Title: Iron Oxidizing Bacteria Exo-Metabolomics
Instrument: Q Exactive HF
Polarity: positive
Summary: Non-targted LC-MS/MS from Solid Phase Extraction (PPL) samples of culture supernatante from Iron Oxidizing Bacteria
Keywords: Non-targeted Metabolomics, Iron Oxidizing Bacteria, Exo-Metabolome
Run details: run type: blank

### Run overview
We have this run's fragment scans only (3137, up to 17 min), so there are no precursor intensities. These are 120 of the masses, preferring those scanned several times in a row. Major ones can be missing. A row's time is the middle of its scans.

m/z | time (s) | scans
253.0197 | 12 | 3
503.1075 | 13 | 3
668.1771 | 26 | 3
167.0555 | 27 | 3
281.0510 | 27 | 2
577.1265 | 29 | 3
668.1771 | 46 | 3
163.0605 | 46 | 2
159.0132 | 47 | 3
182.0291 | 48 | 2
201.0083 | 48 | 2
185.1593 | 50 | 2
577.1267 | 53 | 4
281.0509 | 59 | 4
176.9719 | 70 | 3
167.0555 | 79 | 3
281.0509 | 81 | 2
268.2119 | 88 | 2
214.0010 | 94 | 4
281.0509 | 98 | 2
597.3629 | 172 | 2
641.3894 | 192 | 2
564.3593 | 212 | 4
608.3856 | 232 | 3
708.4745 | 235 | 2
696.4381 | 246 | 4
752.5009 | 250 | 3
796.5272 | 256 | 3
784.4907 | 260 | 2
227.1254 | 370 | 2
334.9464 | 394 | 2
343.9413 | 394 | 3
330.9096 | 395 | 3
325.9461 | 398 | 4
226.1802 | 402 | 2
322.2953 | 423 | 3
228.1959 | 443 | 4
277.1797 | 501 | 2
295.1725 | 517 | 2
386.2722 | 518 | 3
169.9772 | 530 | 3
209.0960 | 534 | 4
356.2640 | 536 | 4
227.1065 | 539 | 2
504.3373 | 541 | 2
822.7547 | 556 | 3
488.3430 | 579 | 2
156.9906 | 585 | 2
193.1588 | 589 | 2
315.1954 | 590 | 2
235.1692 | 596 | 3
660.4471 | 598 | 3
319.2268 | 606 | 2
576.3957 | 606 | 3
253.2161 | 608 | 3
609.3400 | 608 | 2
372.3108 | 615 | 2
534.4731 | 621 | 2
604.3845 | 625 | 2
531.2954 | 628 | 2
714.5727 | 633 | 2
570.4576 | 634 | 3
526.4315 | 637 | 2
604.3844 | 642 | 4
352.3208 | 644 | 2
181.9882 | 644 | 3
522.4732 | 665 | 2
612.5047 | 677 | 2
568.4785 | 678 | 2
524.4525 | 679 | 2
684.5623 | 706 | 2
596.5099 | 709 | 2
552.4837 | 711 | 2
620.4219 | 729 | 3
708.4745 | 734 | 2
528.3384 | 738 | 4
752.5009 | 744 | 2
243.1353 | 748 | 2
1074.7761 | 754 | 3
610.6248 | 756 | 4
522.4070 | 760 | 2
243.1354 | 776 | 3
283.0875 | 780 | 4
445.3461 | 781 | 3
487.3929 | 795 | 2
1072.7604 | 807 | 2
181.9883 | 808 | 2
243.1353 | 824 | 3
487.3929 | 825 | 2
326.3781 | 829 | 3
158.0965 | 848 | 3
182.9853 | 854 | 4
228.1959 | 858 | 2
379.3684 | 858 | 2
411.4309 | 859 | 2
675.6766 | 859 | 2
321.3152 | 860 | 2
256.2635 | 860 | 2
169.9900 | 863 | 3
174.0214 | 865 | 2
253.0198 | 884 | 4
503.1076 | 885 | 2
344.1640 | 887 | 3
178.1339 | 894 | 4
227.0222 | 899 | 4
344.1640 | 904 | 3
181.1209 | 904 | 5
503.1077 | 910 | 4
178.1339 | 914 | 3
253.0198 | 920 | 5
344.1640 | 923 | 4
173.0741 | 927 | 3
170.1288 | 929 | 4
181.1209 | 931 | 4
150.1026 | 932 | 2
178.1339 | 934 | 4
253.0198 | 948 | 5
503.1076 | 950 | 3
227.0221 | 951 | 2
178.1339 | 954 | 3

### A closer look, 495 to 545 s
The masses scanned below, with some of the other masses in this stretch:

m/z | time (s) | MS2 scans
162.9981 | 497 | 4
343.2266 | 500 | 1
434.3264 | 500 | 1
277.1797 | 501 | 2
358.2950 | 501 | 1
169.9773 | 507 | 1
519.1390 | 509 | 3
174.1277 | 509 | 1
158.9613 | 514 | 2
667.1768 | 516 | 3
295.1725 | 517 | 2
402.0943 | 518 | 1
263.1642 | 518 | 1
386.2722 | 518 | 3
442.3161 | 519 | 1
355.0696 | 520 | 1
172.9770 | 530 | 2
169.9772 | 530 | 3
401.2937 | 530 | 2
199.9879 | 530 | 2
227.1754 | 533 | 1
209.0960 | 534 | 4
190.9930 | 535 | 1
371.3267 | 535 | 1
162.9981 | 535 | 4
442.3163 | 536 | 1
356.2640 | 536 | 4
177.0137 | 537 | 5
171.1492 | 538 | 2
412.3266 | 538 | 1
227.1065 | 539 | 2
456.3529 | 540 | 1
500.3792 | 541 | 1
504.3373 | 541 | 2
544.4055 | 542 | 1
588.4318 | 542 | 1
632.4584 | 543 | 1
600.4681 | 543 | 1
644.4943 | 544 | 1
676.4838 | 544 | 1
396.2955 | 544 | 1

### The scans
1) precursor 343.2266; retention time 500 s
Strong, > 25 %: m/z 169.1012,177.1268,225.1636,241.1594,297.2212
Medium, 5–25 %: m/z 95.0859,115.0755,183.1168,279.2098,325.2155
Ion formula C22H31O3+; adduct and structure open.
Annotated peaks: 95.0859 C7H11+; 115.0755 C6H11O2+; 169.1012 C13H13+; 183.1168 C14H15+; 225.1636 C17H21+; 241.1594 C17H21O+

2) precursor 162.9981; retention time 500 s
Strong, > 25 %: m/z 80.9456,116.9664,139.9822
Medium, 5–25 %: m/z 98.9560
Likely inorganic or metal-containing ion.

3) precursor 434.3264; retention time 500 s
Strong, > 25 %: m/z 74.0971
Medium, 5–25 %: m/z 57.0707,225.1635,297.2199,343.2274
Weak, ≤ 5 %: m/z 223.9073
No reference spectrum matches. Ranked ion formulas (unconfirmed): C26H44NO4+, score 0.45. Small ions: 74.0971 C4H12N+.

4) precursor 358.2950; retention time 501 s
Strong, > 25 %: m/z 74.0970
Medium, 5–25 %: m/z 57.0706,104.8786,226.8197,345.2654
Ion formula C20H40NO4+; adduct and structure open.
Annotated peaks: 57.0706 C4H9+; 74.0970 C4H12N+

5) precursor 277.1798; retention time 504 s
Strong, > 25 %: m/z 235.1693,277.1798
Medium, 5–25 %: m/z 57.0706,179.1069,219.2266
[M+H]+ of C17H24O3; a weak lead is (2,6-ditert-butyl-4-formylphenyl) acetate, CC(=O)Oc1c(C(C)(C)C)cc(C=O)cc1C(C)(C)C or something close to it.
Candidates for C17H24O3 [M+H]+, with the chance of each: 23% (2,6-ditert-butyl-4-formylphenyl) acetate, CC(=O)Oc1c(C(C)(C)C)cc(C=O)cc1C(C)(C)C; 5% (2,4-ditert-butyl-6-formylphenyl) acetate, CC(=O)Oc1c(C=O)cc(C(C)(C)C)cc1C(C)(C)C; 3% (3,6-ditert-butyl-2-formylphenyl) acetate, CC(=O)Oc1c(C(C)(C)C)ccc(C(C)(C)C)c1C=O; 3% CC(=O)OC=C1C=C(C(C)(C)C)C(=O)C(C(C)(C)C)=C1; 66% something else
Annotated peaks: 57.0706 C4H9+; 179.1069 C11H15O2+; 235.1693 C15H23O2+; 277.1798 C17H25O3+ precursor

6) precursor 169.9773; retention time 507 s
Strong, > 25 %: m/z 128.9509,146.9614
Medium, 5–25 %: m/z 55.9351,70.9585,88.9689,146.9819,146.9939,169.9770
Likely inorganic or metal-containing ion.

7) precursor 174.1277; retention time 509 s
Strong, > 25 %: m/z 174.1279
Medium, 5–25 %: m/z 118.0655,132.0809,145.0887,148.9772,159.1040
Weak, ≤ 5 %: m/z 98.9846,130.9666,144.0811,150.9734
[M+H]+ of C12H15N; a weak lead is 2,2,4-Trimethyl-1,2-dihydroquinoline, CC1=CC(C)(C)Nc2ccccc21 or something close to it.
Candidates for C12H15N [M+H]+, with the chance of each: 39% 2,2,4-Trimethyl-1,2-dihydroquinoline, CC1=CC(C)(C)Nc2ccccc21; 61% something else
Annotated peaks: 118.0655 C8H8N+; 132.0809 C9H10N+; 144.0811 C10H10N+; 145.0887 C10H11N+•; 159.1040 C11H13N+•; 174.1279 C12H16N+ precursor

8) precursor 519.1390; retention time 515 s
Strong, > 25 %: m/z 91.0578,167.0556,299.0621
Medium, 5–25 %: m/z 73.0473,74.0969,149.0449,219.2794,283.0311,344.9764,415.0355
Likely siloxane background ion.

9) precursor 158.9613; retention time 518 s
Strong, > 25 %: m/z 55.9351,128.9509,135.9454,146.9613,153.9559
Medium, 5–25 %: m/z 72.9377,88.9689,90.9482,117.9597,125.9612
Likely salt cluster ion.

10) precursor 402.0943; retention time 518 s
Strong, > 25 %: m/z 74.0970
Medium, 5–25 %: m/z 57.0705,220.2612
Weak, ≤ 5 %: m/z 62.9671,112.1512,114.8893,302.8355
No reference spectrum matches. Ranked ion formulas (unconfirmed): C19H20N3O3S2+, score 0.29. Small ions: 74.0970 C4H12N+, 57.0705 C4H9+.

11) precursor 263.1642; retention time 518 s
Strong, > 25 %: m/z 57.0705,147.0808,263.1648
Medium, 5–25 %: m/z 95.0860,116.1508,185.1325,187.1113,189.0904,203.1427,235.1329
Ion formula C16H23O3+; adduct and structure open.
Annotated peaks: 57.0705 C4H9+; 95.0860 C7H11+; 147.0808 C10H11O+; 185.1325 C14H17+; 235.1329 C14H19O3+; 263.1648 C16H23O3+ precursor

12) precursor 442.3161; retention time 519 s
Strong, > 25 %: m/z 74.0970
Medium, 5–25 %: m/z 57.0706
Ion formula probably C24H44NO6+.
Annotated peaks: 57.0706 C4H9+; 74.0970 C4H12N+

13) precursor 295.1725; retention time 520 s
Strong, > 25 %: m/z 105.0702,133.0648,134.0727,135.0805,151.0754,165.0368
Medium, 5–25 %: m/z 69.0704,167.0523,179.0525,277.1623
Ion formula probably C17H27O2S+.
Annotated peaks: 69.0704 C5H9+; 105.0702 C8H9+; 133.0648 C9H9O+; 134.0727 C9H10O+•; 135.0805 C9H11O+; 151.0754 C9H11O2+; 165.0368 C9H9OS+; 167.0523 C9H11OS+; 179.0525 C10H11OS+; 277.1623 C17H25OS+

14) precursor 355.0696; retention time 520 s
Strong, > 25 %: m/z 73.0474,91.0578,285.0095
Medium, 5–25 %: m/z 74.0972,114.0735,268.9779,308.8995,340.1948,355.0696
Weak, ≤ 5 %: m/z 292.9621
Likely siloxane background ion.

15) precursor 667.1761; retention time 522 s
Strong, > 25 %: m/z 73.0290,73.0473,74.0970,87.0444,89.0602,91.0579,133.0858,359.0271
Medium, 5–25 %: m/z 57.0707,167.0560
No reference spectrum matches. Formula: undetermined. Small ions: 89.0602 C4H9O2+, 87.0444 C4H7O2+, 74.0970 C4H12N+, 73.0290 C3H5O2+. Commonly read as 89.0602 (polyethylene glycol unit), though other structures fit.

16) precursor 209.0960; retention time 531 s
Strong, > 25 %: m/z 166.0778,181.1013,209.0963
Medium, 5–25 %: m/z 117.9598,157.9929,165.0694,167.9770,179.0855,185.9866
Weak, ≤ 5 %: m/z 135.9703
Ion formula probably C15H13O+. This scan alone may not settle the call.
Annotated peaks: 166.0778 C13H10+•; 179.0855 C14H11+; 181.1013 C14H13+; 209.0963 C15H13O+ precursor

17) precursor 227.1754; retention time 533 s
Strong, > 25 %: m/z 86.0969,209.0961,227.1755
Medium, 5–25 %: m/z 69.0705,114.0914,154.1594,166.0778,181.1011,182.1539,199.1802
[M+H]+ of C12H22N2O2; a weak lead is Cyclo(L-leucyl-leucyl), CC(C)CC1NC(=O)C(CC(C)C)NC1=O or something close to it. Class: Carboxylic acids and derivatives.
Candidates for C12H22N2O2 [M+H]+, with the chance of each: 30% Cyclo(L-leucyl-leucyl), CC(C)CC1NC(=O)C(CC(C)C)NC1=O; 4% Cyclo-(Leu-Ile), CCC(C)C1N=C(O)C(CC(C)C)N=C1O; 66% something else
Annotated peaks: 69.0705 C5H9+; 86.0969 C5H12N+; 114.0914 C6H12NO+; 154.1594 C10H20N+; 182.1539 C11H20NO+; 199.1802 C11H23N2O+; 227.1755 C12H23N2O2+ precursor

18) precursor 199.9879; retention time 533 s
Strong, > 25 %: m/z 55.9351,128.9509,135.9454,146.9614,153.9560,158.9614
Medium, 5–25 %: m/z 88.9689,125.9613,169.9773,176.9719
Likely inorganic or metal-containing ion.

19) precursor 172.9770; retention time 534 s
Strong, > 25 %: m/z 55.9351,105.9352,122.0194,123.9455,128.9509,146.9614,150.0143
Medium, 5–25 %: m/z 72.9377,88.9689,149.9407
Likely inorganic or metal-containing ion.

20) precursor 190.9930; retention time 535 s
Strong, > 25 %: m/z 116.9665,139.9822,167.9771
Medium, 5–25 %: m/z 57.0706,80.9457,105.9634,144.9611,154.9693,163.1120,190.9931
Likely inorganic or metal-containing ion.

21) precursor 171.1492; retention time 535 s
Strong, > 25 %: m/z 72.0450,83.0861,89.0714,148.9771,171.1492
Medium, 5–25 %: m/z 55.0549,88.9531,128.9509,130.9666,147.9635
C9H19N2O+; most likely C9H18N2O as [M+H]+. No structure assigned.
Candidates for C9H18N2O [M+H]+, with the chance of each: 49% 3-Cyclohexyl-1,1-dimethylurea, CN(C)C(=O)NC1CCCCC1; 51% something else
Annotated peaks: 55.0549 C4H7+; 72.0450 C3H6NO+; 83.0861 C6H11+; 89.0714 C3H9N2O+; 171.1492 C9H19N2O+ precursor

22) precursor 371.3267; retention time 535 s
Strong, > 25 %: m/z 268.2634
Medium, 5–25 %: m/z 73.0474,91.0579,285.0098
Ion formula C21H43N2O3+; adduct and structure open.
Annotated peaks: 268.2634 C17H34NO+

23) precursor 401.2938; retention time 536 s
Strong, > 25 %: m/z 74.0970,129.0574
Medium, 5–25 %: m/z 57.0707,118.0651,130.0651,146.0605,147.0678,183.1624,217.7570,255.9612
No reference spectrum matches. Formula: undetermined. Small ions: 130.0651 C9H8N+, 118.0651 C8H8N+, 74.0970 C4H12N+.

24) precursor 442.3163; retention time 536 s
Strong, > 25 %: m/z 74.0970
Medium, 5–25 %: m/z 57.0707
Ion formula C24H44NO6+; adduct and structure open.
Annotated peaks: 57.0707 C4H9+; 74.0970 C4H12N+

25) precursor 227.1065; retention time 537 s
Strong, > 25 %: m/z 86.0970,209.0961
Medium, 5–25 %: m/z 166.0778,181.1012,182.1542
The ion is best explained as C15H15O2+.
Annotated peaks: 166.0778 C13H10+•; 181.1012 C14H13+; 209.0961 C15H13O+

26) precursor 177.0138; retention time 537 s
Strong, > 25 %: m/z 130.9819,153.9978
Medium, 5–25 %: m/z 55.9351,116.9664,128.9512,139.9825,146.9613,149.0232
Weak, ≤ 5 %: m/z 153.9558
Likely inorganic or metal-containing ion.

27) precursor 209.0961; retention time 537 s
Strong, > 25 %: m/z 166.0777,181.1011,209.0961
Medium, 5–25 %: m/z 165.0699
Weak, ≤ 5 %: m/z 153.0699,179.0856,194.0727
Ion formula C15H13O+; adduct and structure open.
Annotated peaks: 153.0699 C12H9+; 165.0699 C13H9+; 166.0777 C13H10+•; 179.0856 C14H11+; 181.1011 C14H13+; 209.0961 C15H13O+ precursor

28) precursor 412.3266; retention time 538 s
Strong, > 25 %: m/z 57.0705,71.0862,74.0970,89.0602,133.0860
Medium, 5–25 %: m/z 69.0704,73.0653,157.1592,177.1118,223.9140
Ion formula C20H46NO7+; adduct and structure open. Class: Organooxygen compounds.
Annotated peaks: 57.0705 C4H9+; 69.0704 C5H9+; 71.0862 C5H11+; 73.0653 C4H9O+; 89.0602 C4H9O2+; 133.0860 C6H13O3+; 157.1592 C10H21O+; 177.1118 C8H17O4+

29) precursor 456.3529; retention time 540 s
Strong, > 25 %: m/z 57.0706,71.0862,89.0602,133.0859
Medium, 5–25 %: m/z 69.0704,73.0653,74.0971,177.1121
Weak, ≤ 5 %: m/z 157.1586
Ion formula C22H50NO8+; adduct and structure open. Class: Organooxygen compounds.
Annotated peaks: 57.0706 C4H9+; 69.0704 C5H9+; 71.0862 C5H11+; 73.0653 C4H9O+; 89.0602 C4H9O2+; 133.0859 C6H13O3+; 157.1586 C10H21O+; 177.1121 C8H17O4+

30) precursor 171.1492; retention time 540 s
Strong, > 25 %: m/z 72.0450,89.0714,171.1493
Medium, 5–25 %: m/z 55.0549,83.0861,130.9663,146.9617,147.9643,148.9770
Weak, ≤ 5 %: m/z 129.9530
C9H19N2O+; most likely C9H18N2O as [M+H]+. No structure assigned.
Candidates for C9H18N2O [M+H]+, with the chance of each: 28% 3-Cyclohexyl-1,1-dimethylurea, CN(C)C(=O)NC1CCCCC1; 72% something else
Annotated peaks: 55.0549 C4H7+; 72.0450 C3H6NO+; 83.0861 C6H11+; 89.0714 C3H9N2O+; 171.1493 C9H19N2O+ precursor

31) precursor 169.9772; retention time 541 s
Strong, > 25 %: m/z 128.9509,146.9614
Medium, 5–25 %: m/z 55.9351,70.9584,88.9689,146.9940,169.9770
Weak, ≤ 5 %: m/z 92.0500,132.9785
Likely inorganic or metal-containing ion.

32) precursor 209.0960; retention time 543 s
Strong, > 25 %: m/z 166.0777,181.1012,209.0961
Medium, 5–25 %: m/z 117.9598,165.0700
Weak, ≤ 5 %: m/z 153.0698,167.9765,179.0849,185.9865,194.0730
Ion formula C15H13O+; adduct and structure open.
Annotated peaks: 153.0698 C12H9+; 165.0700 C13H9+; 166.0777 C13H10+•; 181.1012 C14H13+; 209.0961 C15H13O+ precursor

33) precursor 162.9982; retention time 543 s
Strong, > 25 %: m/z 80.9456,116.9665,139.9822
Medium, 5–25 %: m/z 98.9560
Likely inorganic or metal-containing ion.

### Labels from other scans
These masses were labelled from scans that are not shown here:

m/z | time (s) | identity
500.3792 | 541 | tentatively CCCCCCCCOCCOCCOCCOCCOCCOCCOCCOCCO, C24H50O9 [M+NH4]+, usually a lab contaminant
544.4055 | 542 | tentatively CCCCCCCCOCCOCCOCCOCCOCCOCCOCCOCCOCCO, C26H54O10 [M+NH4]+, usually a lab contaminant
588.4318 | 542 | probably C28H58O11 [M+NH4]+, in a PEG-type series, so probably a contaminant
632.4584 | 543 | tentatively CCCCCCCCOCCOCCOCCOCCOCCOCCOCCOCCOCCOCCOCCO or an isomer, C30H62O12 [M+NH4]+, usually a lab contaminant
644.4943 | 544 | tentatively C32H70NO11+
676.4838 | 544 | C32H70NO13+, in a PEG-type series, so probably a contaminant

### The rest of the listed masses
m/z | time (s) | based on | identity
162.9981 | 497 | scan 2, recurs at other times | probably an inorganic or metal-containing ion (perhaps background, or a peak's tail)
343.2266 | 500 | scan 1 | C22H31O3+
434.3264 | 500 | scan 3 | not assigned
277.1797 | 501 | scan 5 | tentatively (2,6-ditert-butyl-4-formylphenyl) acetate or an isomer, C17H24O3 [M+H]+, usually a lab contaminant
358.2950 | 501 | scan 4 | C20H40NO4+
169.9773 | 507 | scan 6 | probably an inorganic or metal-containing ion
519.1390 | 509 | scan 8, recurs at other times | probably a siloxane background ion (perhaps background, or a peak's tail)
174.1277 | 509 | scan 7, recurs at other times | tentatively 2,2,4-Trimethyl-1,2-dihydroquinoline or an isomer, C12H15N [M+H]+, usually a lab contaminant (perhaps background, or a peak's tail)
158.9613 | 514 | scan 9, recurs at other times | probably a salt cluster ion (perhaps background, or a peak's tail)
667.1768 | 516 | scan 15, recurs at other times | not assigned (perhaps background, or a peak's tail)
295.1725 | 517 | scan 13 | tentatively C17H27O2S+
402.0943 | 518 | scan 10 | not assigned
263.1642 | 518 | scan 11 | C16H23O3+
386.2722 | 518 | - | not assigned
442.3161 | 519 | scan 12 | tentatively C24H44NO6+
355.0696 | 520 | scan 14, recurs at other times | probably a siloxane background ion (perhaps background, or a peak's tail)
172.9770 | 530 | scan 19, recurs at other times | probably an inorganic or metal-containing ion (perhaps background, or a peak's tail)
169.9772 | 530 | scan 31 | probably an inorganic or metal-containing ion
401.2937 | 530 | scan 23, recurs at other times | not assigned (perhaps background, or a peak's tail)
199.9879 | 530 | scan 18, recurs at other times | probably an inorganic or metal-containing ion (perhaps background, or a peak's tail)
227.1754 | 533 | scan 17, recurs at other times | tentatively Cyclo(L-leucyl-leucyl) or an isomer, C12H22N2O2 [M+H]+ (perhaps background, or a peak's tail)
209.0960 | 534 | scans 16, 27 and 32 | tentatively C15H13O+
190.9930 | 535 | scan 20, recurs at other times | probably an inorganic or metal-containing ion (perhaps background, or a peak's tail)
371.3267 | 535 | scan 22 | C21H43N2O3+
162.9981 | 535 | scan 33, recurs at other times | probably an inorganic or metal-containing ion (perhaps background, or a peak's tail)
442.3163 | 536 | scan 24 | C24H44NO6+
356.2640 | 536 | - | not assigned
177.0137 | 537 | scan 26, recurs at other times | probably an inorganic or metal-containing ion (perhaps background, or a peak's tail)
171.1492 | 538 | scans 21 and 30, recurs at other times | probably C9H18N2O [M+H]+ (perhaps background, or a peak's tail)
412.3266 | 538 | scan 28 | C20H46NO7+, in a PEG-type series, so probably a contaminant
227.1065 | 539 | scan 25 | C15H15O2+
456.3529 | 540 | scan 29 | C22H50NO8+, in a PEG-type series, so probably a contaminant
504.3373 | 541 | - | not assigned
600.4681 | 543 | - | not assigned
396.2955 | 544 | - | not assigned